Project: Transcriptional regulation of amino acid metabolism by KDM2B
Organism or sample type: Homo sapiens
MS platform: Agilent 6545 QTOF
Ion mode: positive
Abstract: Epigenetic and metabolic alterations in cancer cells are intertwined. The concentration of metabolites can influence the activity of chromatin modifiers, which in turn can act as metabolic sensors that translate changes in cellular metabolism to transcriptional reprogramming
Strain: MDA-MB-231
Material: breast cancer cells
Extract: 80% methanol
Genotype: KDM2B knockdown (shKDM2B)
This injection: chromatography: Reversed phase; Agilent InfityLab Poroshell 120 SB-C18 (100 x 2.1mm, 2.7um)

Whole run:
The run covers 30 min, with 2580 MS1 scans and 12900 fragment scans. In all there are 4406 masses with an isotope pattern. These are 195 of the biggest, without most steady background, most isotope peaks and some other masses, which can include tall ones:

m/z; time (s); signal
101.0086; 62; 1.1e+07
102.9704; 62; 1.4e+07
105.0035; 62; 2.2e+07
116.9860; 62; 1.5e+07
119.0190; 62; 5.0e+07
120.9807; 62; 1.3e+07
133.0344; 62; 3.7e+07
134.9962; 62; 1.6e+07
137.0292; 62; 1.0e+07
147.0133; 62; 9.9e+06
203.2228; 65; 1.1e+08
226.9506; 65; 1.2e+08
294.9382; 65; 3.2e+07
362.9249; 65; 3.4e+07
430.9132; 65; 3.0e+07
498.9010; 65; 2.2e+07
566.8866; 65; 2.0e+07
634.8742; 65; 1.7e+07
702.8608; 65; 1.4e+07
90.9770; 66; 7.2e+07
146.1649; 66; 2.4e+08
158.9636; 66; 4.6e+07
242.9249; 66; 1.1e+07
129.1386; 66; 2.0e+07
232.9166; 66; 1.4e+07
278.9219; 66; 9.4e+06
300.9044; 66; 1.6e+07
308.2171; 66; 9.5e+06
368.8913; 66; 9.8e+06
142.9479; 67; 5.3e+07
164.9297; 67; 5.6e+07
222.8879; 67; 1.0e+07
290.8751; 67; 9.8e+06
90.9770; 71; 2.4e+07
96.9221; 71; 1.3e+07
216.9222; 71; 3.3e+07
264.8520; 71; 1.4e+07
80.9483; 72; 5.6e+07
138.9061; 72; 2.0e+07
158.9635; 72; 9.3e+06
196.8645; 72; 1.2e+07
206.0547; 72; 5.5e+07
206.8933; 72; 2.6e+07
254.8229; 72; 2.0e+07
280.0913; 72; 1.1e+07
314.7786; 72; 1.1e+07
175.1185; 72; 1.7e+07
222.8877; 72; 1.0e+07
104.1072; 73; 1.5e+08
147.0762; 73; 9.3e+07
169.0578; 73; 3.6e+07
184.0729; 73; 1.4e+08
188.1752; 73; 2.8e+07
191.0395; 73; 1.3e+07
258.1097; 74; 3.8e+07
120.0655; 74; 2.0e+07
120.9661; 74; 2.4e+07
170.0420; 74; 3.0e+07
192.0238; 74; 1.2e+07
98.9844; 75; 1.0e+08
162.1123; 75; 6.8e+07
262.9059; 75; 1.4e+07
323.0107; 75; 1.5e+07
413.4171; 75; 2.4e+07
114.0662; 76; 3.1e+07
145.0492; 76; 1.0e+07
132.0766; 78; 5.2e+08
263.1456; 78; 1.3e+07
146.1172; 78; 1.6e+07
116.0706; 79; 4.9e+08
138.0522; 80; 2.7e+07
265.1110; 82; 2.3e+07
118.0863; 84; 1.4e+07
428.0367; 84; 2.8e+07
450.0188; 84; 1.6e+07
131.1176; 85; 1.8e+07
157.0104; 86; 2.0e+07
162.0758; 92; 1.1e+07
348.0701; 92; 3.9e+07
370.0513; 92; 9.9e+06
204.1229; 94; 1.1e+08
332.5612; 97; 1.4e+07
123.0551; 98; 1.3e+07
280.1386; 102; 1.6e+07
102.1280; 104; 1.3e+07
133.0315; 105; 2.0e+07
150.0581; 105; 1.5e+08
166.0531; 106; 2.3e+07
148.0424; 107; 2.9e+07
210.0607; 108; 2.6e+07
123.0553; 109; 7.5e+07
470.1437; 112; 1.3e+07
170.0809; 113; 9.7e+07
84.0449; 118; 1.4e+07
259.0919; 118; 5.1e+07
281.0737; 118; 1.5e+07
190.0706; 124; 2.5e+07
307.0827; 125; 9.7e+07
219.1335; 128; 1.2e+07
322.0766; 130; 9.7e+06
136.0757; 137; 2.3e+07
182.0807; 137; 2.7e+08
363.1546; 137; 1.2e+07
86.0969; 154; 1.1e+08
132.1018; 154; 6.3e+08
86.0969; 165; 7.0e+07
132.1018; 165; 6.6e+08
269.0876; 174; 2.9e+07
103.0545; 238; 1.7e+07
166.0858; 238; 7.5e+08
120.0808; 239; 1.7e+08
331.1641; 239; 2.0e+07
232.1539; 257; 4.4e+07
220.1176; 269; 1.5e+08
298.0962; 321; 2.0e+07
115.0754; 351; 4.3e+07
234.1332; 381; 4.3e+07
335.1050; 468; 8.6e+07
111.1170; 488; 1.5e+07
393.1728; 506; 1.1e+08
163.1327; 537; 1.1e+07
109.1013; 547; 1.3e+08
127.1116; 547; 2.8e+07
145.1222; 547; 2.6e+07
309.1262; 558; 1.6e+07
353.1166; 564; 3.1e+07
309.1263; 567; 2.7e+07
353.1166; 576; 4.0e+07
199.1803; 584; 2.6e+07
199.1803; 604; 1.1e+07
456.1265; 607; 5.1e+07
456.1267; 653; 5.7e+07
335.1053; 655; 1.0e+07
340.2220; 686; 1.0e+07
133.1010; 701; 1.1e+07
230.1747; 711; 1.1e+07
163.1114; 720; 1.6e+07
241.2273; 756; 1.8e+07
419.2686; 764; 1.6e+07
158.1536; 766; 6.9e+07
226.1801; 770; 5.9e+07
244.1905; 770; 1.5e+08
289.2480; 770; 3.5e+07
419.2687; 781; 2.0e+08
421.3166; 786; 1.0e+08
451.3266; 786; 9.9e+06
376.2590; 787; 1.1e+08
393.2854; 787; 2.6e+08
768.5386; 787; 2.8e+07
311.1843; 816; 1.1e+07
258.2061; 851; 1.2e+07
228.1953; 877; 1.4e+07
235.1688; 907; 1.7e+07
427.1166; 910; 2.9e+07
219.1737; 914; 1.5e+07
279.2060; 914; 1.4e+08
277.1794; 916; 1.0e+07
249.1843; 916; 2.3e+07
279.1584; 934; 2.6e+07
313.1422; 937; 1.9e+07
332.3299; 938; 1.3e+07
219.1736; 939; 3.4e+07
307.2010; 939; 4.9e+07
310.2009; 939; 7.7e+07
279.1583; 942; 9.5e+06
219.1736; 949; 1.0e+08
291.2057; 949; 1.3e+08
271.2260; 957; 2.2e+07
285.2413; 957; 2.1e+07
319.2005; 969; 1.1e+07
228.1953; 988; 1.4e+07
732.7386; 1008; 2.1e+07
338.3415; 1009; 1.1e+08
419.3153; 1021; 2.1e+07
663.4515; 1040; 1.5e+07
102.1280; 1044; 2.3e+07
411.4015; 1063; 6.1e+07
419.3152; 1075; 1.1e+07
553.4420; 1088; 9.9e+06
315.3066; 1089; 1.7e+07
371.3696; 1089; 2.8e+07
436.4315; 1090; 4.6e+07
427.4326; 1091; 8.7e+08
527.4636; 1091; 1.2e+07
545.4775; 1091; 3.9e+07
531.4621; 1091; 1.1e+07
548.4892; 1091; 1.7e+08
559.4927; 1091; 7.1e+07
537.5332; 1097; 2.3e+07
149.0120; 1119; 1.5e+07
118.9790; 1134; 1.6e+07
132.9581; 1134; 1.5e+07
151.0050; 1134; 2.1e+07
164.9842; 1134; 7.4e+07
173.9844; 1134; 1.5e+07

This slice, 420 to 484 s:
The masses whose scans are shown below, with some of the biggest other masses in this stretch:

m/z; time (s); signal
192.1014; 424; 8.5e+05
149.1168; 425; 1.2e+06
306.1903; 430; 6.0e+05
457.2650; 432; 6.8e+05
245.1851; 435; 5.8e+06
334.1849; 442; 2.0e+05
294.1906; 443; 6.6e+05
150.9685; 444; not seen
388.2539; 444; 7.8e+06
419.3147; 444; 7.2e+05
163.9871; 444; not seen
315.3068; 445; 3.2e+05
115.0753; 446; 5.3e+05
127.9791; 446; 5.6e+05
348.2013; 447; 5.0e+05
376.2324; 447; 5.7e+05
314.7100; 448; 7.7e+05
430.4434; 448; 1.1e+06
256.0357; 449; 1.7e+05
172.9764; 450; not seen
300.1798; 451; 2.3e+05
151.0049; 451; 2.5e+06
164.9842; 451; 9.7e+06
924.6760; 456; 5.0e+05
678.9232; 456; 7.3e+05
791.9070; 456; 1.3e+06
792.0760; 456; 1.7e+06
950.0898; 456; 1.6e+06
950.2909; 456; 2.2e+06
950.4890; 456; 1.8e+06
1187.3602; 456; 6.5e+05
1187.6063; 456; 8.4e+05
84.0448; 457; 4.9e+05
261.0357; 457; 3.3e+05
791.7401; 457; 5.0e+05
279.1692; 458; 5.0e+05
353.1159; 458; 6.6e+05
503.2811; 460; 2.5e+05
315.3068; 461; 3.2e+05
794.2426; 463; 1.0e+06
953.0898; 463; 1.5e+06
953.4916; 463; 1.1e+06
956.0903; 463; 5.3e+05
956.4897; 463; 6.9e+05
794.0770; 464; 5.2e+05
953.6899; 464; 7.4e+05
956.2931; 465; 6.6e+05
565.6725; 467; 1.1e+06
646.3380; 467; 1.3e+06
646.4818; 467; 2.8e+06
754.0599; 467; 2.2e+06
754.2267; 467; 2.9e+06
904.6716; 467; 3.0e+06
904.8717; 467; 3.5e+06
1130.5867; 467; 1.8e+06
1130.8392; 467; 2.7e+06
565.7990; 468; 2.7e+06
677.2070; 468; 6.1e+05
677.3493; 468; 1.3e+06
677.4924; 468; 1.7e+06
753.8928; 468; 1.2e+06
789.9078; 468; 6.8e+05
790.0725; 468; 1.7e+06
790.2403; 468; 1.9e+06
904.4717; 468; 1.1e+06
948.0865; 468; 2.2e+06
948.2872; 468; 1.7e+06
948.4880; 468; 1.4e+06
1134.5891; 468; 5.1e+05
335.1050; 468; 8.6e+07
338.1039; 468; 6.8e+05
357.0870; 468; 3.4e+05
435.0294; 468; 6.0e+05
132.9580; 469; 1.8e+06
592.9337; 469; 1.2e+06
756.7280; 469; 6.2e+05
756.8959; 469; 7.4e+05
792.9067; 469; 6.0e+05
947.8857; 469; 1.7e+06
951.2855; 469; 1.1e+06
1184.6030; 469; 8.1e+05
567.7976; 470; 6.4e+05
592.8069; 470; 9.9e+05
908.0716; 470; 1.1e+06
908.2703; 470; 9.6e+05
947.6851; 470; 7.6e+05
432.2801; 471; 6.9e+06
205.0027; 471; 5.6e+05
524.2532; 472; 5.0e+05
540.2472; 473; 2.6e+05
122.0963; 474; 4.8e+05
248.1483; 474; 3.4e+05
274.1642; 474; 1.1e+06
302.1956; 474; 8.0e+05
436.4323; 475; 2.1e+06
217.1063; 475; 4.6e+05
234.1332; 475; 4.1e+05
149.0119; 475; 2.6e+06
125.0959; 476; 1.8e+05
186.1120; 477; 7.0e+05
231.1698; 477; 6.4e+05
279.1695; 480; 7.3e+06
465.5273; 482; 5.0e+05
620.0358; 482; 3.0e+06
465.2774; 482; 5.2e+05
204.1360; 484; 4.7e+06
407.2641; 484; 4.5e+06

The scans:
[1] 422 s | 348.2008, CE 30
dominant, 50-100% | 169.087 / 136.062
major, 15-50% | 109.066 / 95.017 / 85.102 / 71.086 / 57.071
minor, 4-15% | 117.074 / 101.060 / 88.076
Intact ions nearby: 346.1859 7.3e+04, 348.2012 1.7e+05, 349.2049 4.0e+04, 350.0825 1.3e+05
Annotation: Tentative composition C16H30NO7+. Estimated probability 0.55.
Peak formulas, by exact mass:
- m/z 57.071 C4H9+
- m/z 71.086 C5H11+
- m/z 85.102 C6H13+
- m/z 101.060 C5H9O2+
- m/z 109.066 C7H9O+
- m/z 169.087 C9H13O3+ (loss of C7H17NO4)

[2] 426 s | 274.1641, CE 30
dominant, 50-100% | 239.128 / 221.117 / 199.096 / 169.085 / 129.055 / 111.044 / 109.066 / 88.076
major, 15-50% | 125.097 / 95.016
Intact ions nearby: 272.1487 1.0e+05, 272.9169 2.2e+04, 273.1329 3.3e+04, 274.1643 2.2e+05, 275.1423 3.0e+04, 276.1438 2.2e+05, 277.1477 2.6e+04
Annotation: Tentative composition C13H24NO5+. Estimated probability 0.68.
Peak formulas, by exact mass:
- m/z 88.076 C4H10NO+ (loss of C9H14O4)
- m/z 109.066 C7H9O+ (loss of C6H15NO4)
- m/z 111.044 C6H7O2+ (loss of C7H17NO3)
- m/z 125.097 C8H13O+ (loss of C5H11NO4)
- m/z 129.055 C6H9O3+ (loss of C7H15NO2)
- m/z 221.117 C13H17O3+ (loss of 2 H2O + NH3)
- m/z 239.128 C13H19O4+ (loss of H2O + NH3)

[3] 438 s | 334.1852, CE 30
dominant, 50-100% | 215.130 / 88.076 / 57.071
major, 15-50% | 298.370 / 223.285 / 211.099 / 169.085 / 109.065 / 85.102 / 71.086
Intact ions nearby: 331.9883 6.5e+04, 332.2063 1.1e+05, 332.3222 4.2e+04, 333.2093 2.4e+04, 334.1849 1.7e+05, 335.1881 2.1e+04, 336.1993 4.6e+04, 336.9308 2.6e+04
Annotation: Tentative composition C15H28NO7+. This scan alone may not settle the call.

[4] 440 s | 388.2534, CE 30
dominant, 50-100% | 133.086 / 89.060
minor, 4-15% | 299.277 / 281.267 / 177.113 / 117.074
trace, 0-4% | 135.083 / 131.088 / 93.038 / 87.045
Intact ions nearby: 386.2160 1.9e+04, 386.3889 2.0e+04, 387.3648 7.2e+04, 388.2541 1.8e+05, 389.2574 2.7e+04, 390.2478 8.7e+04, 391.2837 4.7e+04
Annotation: Tentative composition C16H38NO9+. Another ion of the same compound would help confirm this. Estimated probability 0.75.
Peak formulas, by exact mass:
- m/z 89.060 C4H9O2+
- m/z 133.086 C6H13O3+
- m/z 177.113 C8H17O4+

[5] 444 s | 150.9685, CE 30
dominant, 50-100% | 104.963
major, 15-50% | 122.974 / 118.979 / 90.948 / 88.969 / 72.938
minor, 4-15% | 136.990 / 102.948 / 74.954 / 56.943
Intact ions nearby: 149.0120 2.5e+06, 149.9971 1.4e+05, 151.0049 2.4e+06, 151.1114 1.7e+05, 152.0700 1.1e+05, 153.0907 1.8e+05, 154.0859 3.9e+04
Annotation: Reads as inorganic or metal-containing ion. Estimated probability 0.80.

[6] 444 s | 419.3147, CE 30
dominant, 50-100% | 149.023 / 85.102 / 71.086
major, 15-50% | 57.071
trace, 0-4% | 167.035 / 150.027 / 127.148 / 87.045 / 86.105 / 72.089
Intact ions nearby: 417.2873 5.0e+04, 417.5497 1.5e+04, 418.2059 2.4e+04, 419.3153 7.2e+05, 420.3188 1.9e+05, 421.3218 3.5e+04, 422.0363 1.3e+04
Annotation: Fragments with one fitting formula: 85.102 C6H13+, 71.086 C5H11+.

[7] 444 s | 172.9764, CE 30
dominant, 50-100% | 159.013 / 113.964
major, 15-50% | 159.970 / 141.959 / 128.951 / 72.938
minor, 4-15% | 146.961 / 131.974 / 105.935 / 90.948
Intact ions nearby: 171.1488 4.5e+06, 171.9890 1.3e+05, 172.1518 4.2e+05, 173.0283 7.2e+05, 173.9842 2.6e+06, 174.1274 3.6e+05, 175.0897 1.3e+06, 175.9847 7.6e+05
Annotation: Reads as inorganic or metal-containing ion. Estimated probability 0.80.

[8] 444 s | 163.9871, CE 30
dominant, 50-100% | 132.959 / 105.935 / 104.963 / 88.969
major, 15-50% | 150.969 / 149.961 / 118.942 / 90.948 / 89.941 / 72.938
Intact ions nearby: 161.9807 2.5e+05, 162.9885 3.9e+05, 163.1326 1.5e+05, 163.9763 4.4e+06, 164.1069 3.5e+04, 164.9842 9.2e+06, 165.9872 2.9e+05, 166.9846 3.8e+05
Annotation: Reads as inorganic or metal-containing ion. Estimated probability 0.80.

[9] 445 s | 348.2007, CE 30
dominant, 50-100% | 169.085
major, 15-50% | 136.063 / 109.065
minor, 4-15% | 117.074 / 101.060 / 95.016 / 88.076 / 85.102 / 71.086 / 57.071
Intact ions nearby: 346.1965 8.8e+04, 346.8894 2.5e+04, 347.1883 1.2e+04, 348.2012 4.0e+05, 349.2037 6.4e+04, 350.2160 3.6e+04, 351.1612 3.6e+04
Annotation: Tentative composition C16H30NO7+.

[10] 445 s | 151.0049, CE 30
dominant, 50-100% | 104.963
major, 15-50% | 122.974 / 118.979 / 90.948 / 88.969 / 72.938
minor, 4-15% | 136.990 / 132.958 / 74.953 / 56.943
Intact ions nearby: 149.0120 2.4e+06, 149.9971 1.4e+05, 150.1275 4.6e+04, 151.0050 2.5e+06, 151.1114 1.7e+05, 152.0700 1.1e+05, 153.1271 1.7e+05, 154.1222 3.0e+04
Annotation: Reads as inorganic or metal-containing ion. Estimated probability 0.80.

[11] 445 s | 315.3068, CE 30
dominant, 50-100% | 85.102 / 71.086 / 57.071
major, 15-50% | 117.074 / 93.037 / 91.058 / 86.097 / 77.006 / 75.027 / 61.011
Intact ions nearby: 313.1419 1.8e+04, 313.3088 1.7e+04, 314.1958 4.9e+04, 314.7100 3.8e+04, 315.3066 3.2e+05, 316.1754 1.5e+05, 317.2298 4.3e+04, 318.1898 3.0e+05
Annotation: Fragments with one fitting formula: 86.097 C5H12N+, 85.102 C6H13+, 71.086 C5H11+.

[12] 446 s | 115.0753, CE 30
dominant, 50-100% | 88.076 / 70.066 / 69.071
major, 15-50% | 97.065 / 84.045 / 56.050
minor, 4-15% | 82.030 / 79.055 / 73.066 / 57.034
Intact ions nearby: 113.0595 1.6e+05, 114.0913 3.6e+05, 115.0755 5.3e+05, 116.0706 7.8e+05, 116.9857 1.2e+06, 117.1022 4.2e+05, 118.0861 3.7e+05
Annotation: Mass differences fit H2O to 97.065, C2H2O to 73.066, CH2O2 to 69.071. Fragments with one fitting formula: 97.065 C6H9O+, 84.045 C4H6NO+, 70.066 C4H8N+, 57.034 C3H5O+, 56.050 C3H6N+.

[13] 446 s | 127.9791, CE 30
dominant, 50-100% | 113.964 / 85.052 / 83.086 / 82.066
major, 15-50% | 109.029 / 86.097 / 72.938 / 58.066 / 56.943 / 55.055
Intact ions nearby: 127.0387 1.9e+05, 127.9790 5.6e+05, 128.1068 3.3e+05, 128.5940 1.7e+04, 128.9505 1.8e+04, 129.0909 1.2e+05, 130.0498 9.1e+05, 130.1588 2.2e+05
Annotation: Reads as iron adduct ion (FeC3H6NO+). This scan alone may not settle the call. Estimated probability 0.92.

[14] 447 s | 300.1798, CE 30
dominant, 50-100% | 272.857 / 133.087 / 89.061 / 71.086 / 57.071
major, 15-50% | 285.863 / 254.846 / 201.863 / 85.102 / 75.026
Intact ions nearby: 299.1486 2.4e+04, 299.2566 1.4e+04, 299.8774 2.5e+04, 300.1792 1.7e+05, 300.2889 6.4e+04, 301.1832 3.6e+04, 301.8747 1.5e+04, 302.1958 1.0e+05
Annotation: Tentative composition C15H26NO5+. Estimated probability 0.73.
Peak formulas, by exact mass:
- m/z 57.071 C4H9+
- m/z 71.086 C5H11+
- m/z 85.102 C6H13+
- m/z 89.061 C4H9O2+
- m/z 133.087 C6H13O3+ (loss of C9H13NO2)

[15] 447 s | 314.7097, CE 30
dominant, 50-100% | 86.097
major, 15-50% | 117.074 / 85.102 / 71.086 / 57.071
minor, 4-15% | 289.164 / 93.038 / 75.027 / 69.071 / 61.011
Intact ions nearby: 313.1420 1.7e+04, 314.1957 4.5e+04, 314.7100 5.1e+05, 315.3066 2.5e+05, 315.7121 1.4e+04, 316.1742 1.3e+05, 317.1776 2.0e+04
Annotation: Fragments with one fitting formula: 86.097 C5H12N+, 85.102 C6H13+, 71.086 C5H11+, 69.071 C5H9+.

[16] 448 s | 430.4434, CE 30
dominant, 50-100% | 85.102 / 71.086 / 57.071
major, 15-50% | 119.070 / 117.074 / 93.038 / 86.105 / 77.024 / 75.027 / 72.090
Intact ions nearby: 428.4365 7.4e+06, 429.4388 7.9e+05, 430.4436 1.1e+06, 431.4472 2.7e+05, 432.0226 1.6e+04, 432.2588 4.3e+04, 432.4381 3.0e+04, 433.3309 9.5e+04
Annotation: Fragments with one fitting formula: 119.070 C5H11O3+, 85.102 C6H13+, 77.024 C2H5O3+, 71.086 C5H11+.

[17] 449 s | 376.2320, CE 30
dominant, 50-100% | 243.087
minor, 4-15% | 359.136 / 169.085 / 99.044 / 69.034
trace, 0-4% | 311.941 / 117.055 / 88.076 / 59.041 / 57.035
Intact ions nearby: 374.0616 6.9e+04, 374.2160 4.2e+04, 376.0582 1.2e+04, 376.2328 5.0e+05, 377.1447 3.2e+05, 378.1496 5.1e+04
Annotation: Tentative composition C18H34NO7+. This scan alone may not settle the call. Some main peaks are unassigned, so the spectrum may be mixed.

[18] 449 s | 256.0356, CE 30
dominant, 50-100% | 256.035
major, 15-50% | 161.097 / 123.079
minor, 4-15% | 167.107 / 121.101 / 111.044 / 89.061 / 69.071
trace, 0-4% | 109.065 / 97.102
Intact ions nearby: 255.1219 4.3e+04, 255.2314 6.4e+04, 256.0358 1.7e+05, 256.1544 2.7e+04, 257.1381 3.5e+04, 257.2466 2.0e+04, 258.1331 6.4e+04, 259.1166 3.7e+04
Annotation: Fragments with one fitting formula: 111.044 C6H7O2+.

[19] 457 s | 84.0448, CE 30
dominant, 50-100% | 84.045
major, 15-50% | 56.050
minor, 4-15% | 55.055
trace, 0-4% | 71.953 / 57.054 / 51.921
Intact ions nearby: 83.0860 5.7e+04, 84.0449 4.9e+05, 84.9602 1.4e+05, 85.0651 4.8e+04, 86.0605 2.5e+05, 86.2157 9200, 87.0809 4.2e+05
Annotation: Mass differences fit CO to 56.050. Fragments with one fitting formula: 56.050 C3H6N+.

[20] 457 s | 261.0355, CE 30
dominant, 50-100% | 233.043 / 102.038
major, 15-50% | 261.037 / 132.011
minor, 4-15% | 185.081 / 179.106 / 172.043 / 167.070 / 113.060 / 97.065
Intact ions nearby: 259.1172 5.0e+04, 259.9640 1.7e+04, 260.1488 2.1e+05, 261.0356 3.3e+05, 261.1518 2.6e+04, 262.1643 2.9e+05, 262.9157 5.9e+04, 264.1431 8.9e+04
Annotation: Mass differences fit CO to 233.043. Ranked ion formulas (unconfirmed): C9H13N2O3S2+, score 0.51. The first would be C9H12N2O3S2 as [M+H]+. Under C9H13N2O3S2+: peaks explained: 233.043 C8H13N2O2S2+, 172.043 C7H10NO2S+, 167.070 C9H11O3+, 132.011 C4H6NO2S+, 113.060 C6H9O2+, 102.038 C4H8NS+, 97.065 C6H9O+.

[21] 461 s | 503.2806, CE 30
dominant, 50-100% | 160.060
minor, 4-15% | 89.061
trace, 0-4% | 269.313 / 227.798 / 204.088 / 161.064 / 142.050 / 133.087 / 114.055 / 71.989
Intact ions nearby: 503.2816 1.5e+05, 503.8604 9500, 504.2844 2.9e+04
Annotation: Tentatively O=C(O)COCC(=O)NCCOCCOCCOCCOCCOCCOCCOCCO (C20H39NO12, [M+NH4]+). Estimated probability 0.68.
Candidates for C20H39NO12 [M+NH4]+, with the chance of each:
- 0.68 O=C(O)COCC(=O)NCCOCCOCCOCCOCCOCCOCCOCCO
- 0.03 O=C(O)CNC(=O)COCCOCCOCCOCCOCCOCCOCCOCCO (in silico)
- 0.29 none of these
Peak formulas, by exact mass:
- m/z 89.061 C4H9O2+
- m/z 160.060 C6H10NO4+

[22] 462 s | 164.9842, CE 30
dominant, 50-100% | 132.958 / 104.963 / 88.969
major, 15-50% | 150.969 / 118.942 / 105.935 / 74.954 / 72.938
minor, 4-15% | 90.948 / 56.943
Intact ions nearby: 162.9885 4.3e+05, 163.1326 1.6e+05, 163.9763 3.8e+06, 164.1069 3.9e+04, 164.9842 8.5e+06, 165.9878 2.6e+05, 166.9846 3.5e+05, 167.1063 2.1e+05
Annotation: Reads as inorganic or metal-containing ion. Estimated probability 0.80.

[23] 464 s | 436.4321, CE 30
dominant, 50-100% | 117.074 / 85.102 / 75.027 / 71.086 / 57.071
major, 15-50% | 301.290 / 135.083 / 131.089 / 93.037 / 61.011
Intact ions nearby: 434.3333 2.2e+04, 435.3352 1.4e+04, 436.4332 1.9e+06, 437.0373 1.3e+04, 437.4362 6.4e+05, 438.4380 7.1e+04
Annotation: Fragments with one fitting formula: 85.102 C6H13+, 71.086 C5H11+.

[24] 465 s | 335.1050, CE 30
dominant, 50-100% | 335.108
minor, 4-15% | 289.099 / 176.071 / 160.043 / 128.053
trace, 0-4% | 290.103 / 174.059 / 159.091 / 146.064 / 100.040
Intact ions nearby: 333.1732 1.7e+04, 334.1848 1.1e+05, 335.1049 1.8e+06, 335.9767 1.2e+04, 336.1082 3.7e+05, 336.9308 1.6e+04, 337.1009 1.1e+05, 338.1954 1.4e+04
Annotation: [M+H]+ of Penicillin G (C16H18N2O4S); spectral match. CC1(C)SC2C(NC(=O)Cc3ccccc3)C(=O)N2C1C(=O)O.
Peak formulas, by exact mass:
- m/z 100.040 C4H6NO2+
- m/z 128.053 C6H10NS+
- m/z 146.064 C6H12NOS+ (loss of C10H7NO3)
- m/z 160.043 C6H10NO2S+ (loss of C10H9NO2)
- m/z 174.059 C7H12NO2S+ (loss of C9H7NO2)
- m/z 176.071 C10H10NO2+ (loss of C6H9NO2S)
- m/z 335.108 precursor

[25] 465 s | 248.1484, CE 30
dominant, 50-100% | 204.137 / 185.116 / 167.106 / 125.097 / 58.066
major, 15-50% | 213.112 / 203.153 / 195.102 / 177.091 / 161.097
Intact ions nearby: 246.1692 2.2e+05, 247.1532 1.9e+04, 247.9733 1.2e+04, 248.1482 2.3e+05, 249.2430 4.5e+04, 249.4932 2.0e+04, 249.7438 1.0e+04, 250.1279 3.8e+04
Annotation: Tentative composition C11H22NO5+. This scan alone may not settle the call.

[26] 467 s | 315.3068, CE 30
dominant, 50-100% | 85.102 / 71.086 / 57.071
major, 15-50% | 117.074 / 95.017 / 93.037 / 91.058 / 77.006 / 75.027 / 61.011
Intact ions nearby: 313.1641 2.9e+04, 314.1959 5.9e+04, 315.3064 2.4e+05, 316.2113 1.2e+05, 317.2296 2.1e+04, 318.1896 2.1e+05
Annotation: Fragments with one fitting formula: 85.102 C6H13+, 71.086 C5H11+.

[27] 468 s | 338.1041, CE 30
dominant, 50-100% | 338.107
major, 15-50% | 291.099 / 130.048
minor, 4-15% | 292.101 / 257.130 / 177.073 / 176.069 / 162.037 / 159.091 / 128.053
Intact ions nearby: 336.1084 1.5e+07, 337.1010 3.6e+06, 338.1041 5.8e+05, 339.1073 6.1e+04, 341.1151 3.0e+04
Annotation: Unassigned.

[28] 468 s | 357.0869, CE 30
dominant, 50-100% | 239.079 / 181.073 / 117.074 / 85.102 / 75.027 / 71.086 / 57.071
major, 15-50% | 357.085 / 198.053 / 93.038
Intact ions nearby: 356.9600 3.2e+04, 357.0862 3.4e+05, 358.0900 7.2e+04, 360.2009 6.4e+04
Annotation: Elutes with scan 24, and together they fit one molecule, C16H18N2O4S, as [M+H]+ there and [M+Na]+ here. Tentatively Penicillin G, CC1(C)SC2C(NC(=O)Cc3ccccc3)C(=O)N2C1C(=O)O or a related isomer (C16H18N2O4S, [M+Na]+). Estimated probability 0.63. Likely class: Carboxylic acids and derivatives. This scan alone may not settle the call.
Peak formulas, by exact mass:
- m/z 57.071 C4H9+
- m/z 71.086 C5H11+
- m/z 75.027 C3H7S+
- m/z 85.102 C6H13+
- m/z 93.038 C3H9OS+
- m/z 117.074 C6H13S+
- m/z 198.053 C10H9NNaO2+ (loss of C6H9NO2S)
- m/z 357.085 precursor

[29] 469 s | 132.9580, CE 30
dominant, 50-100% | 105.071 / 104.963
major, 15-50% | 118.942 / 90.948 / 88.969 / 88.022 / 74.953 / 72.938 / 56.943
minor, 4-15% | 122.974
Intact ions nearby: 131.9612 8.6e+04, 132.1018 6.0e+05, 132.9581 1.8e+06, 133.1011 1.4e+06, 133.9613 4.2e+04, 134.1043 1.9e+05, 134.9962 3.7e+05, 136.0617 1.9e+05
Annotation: Reads as inorganic or metal-containing ion. This scan alone may not settle the call. Estimated probability 0.78.

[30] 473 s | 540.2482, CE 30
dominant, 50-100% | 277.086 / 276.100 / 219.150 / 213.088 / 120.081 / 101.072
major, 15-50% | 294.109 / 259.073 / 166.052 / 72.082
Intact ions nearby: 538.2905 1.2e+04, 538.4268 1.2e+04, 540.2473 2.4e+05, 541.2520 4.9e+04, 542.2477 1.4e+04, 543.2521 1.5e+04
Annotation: C24H38N5O7S+; most likely C24H37N5O7S as [M+H]+. No structure assigned. Estimated probability 0.81.
Candidates for C24H37N5O7S [M+H]+, with the chance of each:
- 0.19 CC(C)C(NC(=O)C(N)Cc1ccccc1)C(=O)NC(CCC(N)=O)C(=O)NC(CCS(C)=O)C(=O)O (in silico)
- 0.81 none of these
Peak formulas, by exact mass:
- m/z 72.082 C4H10N+
- m/z 101.072 C4H9N2O+
- m/z 120.081 C8H10N+
- m/z 213.088 C9H13N2O4+
- m/z 219.150 C13H19N2O+
- m/z 276.100 C15H16O5+•
- m/z 277.086 C10H17N2O5S+
- m/z 294.109 C13H16N3O5+

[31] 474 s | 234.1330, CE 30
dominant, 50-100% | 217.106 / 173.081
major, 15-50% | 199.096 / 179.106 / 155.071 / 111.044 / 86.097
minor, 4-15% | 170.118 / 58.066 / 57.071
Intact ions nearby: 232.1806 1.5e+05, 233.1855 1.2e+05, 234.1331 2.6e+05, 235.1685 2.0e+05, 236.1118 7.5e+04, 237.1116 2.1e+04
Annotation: Ion formula C10H20NO5+; adduct and structure open. Estimated probability 1.00.
Peak formulas, by exact mass:
- m/z 57.071 C4H9+ (loss of C6H11NO5)
- m/z 111.044 C6H7O2+
- m/z 155.071 C8H11O3+
- m/z 170.118 C9H16NO2+ (loss of CH2O2 + H2O)
- m/z 173.081 C8H13O4+ (loss of C2H7NO)

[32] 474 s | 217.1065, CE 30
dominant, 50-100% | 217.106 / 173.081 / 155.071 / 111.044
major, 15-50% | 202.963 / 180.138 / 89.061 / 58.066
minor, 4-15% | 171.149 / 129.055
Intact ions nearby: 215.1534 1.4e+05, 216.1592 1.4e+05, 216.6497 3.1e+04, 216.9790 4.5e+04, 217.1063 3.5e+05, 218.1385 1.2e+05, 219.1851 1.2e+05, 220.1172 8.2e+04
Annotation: Fragments with one fitting formula: 155.071 C8H11O3+, 129.055 C6H9O3+, 111.044 C6H7O2+, 89.061 C4H9O2+.

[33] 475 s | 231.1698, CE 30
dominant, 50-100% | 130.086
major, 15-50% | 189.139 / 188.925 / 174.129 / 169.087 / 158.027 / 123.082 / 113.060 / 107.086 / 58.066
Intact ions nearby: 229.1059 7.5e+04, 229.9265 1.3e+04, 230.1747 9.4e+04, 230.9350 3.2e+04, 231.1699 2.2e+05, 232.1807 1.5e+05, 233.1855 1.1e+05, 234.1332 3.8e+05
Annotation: Fragments with one fitting formula: 113.060 C6H9O2+.

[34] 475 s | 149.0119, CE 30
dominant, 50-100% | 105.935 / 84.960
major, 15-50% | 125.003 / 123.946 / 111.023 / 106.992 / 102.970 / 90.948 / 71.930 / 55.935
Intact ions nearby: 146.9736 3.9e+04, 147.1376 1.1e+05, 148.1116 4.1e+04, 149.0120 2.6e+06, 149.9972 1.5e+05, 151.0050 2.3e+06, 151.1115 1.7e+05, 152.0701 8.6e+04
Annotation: Reads as inorganic or metal-containing ion. Estimated probability 0.80.

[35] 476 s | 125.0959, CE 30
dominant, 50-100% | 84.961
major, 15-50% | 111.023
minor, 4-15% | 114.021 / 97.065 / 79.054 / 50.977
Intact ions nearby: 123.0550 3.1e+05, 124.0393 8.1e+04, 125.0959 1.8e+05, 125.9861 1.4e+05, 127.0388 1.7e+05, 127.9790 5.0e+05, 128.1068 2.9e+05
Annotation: Tentative composition C8H13O+. Possibly formed in the source. Some main peaks are unassigned, so the spectrum may be mixed.

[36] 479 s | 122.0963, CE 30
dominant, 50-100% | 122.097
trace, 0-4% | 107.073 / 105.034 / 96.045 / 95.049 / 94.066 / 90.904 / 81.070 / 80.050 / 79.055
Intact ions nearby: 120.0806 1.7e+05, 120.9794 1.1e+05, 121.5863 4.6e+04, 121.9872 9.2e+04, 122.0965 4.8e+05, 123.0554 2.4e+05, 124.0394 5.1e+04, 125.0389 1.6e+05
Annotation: Ion formula C8H12N+; adduct and structure open. Estimated probability 0.95.
Candidates for C8H11N [M+H]+, with the chance of each:
- 0.45 2,4,6-Trimethylpyridine, Cc1cc(C)nc(C)c1
- 0.55 none of these
Peak formulas, by exact mass:
- m/z 79.055 C6H7+ (loss of C2H5N)
- m/z 80.050 C5H6N+ (loss of C3H6)
- m/z 81.070 C6H9+ (loss of C2H3N)
- m/z 94.066 C6H8N+ (loss of C2H4)
- m/z 107.073 C7H9N+•
- m/z 122.097 precursor

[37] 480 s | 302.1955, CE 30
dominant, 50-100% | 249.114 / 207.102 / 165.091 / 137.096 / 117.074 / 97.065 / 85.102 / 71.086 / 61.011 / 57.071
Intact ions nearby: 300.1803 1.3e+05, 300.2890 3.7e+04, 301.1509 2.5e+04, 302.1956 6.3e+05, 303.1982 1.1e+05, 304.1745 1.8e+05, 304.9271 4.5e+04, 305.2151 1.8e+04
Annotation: Ion formula C15H28NO5+; adduct and structure open. This scan alone may not settle the call. Estimated probability 0.97.
Peak formulas, by exact mass:
- m/z 57.071 C4H9+
- m/z 71.086 C5H11+
- m/z 85.102 C6H13+
- m/z 97.065 C6H9O+
- m/z 137.096 C9H13O+ (loss of C6H15NO4)
- m/z 165.091 C10H13O2+
- m/z 207.102 C12H15O3+

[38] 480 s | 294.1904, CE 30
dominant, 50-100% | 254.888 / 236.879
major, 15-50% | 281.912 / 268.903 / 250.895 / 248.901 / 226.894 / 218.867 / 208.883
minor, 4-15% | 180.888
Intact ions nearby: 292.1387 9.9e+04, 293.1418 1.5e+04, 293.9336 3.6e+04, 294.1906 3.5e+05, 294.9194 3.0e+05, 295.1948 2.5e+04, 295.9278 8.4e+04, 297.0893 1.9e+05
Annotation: Reads as inorganic or metal-containing ion. Estimated probability 0.80.

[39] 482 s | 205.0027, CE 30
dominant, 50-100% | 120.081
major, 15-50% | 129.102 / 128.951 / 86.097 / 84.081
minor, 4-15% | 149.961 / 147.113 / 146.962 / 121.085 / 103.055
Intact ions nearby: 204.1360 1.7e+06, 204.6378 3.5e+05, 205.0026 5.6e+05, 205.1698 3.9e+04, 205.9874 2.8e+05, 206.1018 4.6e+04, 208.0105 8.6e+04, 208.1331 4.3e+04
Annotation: Reads as iron adduct ion (FeC5H11NO4+). Estimated probability 0.96.

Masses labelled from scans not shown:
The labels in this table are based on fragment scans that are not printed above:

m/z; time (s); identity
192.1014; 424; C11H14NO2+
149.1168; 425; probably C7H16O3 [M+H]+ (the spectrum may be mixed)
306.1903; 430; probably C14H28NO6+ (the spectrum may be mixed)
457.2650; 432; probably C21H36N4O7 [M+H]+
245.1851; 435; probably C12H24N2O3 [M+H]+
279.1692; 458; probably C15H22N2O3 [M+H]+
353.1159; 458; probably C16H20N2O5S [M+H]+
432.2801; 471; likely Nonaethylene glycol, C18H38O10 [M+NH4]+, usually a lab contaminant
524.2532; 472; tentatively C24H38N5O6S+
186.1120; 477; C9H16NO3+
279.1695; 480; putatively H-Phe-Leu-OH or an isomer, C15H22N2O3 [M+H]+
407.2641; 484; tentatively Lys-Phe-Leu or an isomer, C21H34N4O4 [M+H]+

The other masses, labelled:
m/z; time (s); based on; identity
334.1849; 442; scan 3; tentatively C15H28NO7+
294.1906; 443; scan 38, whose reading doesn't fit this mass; not assigned
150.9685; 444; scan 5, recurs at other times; probably an inorganic or metal-containing ion (not in the survey scan, so doubtful) (perhaps background, or a peak's tail)
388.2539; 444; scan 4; tentatively C16H38NO9+, in a PEG-type series, so probably a contaminant
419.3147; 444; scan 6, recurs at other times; not assigned (perhaps background, or a peak's tail)
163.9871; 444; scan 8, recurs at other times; probably an inorganic or metal-containing ion (not in the survey scan, so doubtful) (perhaps background, or a peak's tail)
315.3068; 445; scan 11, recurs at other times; not assigned (perhaps background, or a peak's tail)
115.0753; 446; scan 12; not assigned
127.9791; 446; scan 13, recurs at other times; probably an iron adduct ion (perhaps background, or a peak's tail)
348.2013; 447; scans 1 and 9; tentatively C16H30NO7+
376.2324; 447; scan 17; tentatively C18H34NO7+ (the spectrum may be mixed)
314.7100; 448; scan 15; not assigned
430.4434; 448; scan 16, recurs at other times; not assigned (perhaps background, or a peak's tail)
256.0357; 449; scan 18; not assigned
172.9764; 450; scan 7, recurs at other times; probably an inorganic or metal-containing ion (not in the survey scan, so doubtful) (perhaps background, or a peak's tail)
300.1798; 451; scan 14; tentatively C15H26NO5+
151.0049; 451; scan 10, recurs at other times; probably an inorganic or metal-containing ion (perhaps background, or a peak's tail)
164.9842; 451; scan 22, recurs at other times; probably an inorganic or metal-containing ion (perhaps background, or a peak's tail)
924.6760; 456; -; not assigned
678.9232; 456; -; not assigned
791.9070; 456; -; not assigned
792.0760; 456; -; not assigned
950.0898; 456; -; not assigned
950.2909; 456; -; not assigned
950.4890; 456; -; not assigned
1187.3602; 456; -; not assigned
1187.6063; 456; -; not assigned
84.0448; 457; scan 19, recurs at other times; not assigned (perhaps background, or a peak's tail)
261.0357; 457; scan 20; not assigned
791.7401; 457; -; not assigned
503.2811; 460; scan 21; tentatively O=C(O)COCC(=O)NCCOCCOCCOCCOCCOCCOCCOCCO, C20H39NO12 [M+NH4]+, usually a lab contaminant
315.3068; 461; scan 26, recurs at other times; not assigned (perhaps background, or a peak's tail)
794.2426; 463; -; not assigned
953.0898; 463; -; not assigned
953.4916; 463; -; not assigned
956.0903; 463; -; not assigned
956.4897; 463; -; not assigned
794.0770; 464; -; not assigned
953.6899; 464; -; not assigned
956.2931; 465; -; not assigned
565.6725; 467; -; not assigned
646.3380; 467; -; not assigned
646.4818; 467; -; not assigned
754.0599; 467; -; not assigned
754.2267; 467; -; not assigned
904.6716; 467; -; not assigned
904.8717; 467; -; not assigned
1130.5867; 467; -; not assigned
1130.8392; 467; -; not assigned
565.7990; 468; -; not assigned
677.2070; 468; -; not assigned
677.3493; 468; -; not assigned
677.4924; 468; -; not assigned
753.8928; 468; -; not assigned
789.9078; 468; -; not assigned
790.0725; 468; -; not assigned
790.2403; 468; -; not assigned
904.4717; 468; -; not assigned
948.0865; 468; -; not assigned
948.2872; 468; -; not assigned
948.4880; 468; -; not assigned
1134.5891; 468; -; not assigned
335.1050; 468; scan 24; putatively Penicillin G, C16H18N2O4S [M+H]+
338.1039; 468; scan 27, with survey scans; probably an isotope peak of 335.1050
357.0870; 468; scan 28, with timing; probably [M+Na]+ of the molecule that gives 335.1050 (putatively Penicillin G)
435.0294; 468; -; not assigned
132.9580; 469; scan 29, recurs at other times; probably an inorganic or metal-containing ion (perhaps background, or a peak's tail)
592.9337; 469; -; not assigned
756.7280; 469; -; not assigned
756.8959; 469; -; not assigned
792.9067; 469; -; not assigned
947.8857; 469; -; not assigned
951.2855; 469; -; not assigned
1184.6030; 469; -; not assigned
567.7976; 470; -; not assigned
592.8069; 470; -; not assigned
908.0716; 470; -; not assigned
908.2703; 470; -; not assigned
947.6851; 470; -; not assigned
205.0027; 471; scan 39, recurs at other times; probably an iron adduct ion (perhaps background, or a peak's tail)
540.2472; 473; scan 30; probably C24H37N5O7S [M+H]+
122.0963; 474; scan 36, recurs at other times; C8H12N+ (perhaps background, or a peak's tail)
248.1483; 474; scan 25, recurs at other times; tentatively C11H22NO5+ (perhaps background, or a peak's tail)
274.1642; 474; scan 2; tentatively C13H24NO5+
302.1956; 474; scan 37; probably C15H28NO5+
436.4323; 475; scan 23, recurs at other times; not assigned (perhaps background, or a peak's tail)
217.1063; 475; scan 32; not assigned
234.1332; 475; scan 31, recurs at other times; C10H20NO5+ (perhaps background, or a peak's tail)
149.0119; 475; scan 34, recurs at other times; probably an inorganic or metal-containing ion (perhaps background, or a peak's tail)
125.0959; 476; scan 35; tentatively C8H13O+ (the spectrum may be mixed)
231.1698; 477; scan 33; not assigned
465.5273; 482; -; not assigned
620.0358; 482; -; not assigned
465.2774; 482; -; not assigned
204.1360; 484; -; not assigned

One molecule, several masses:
- At 468 s, 2 masses probably come from one molecule, putatively Penicillin G (C16H18N2O4S): 335.1050 [M+H]+ and 357.0870 [M+Na]+.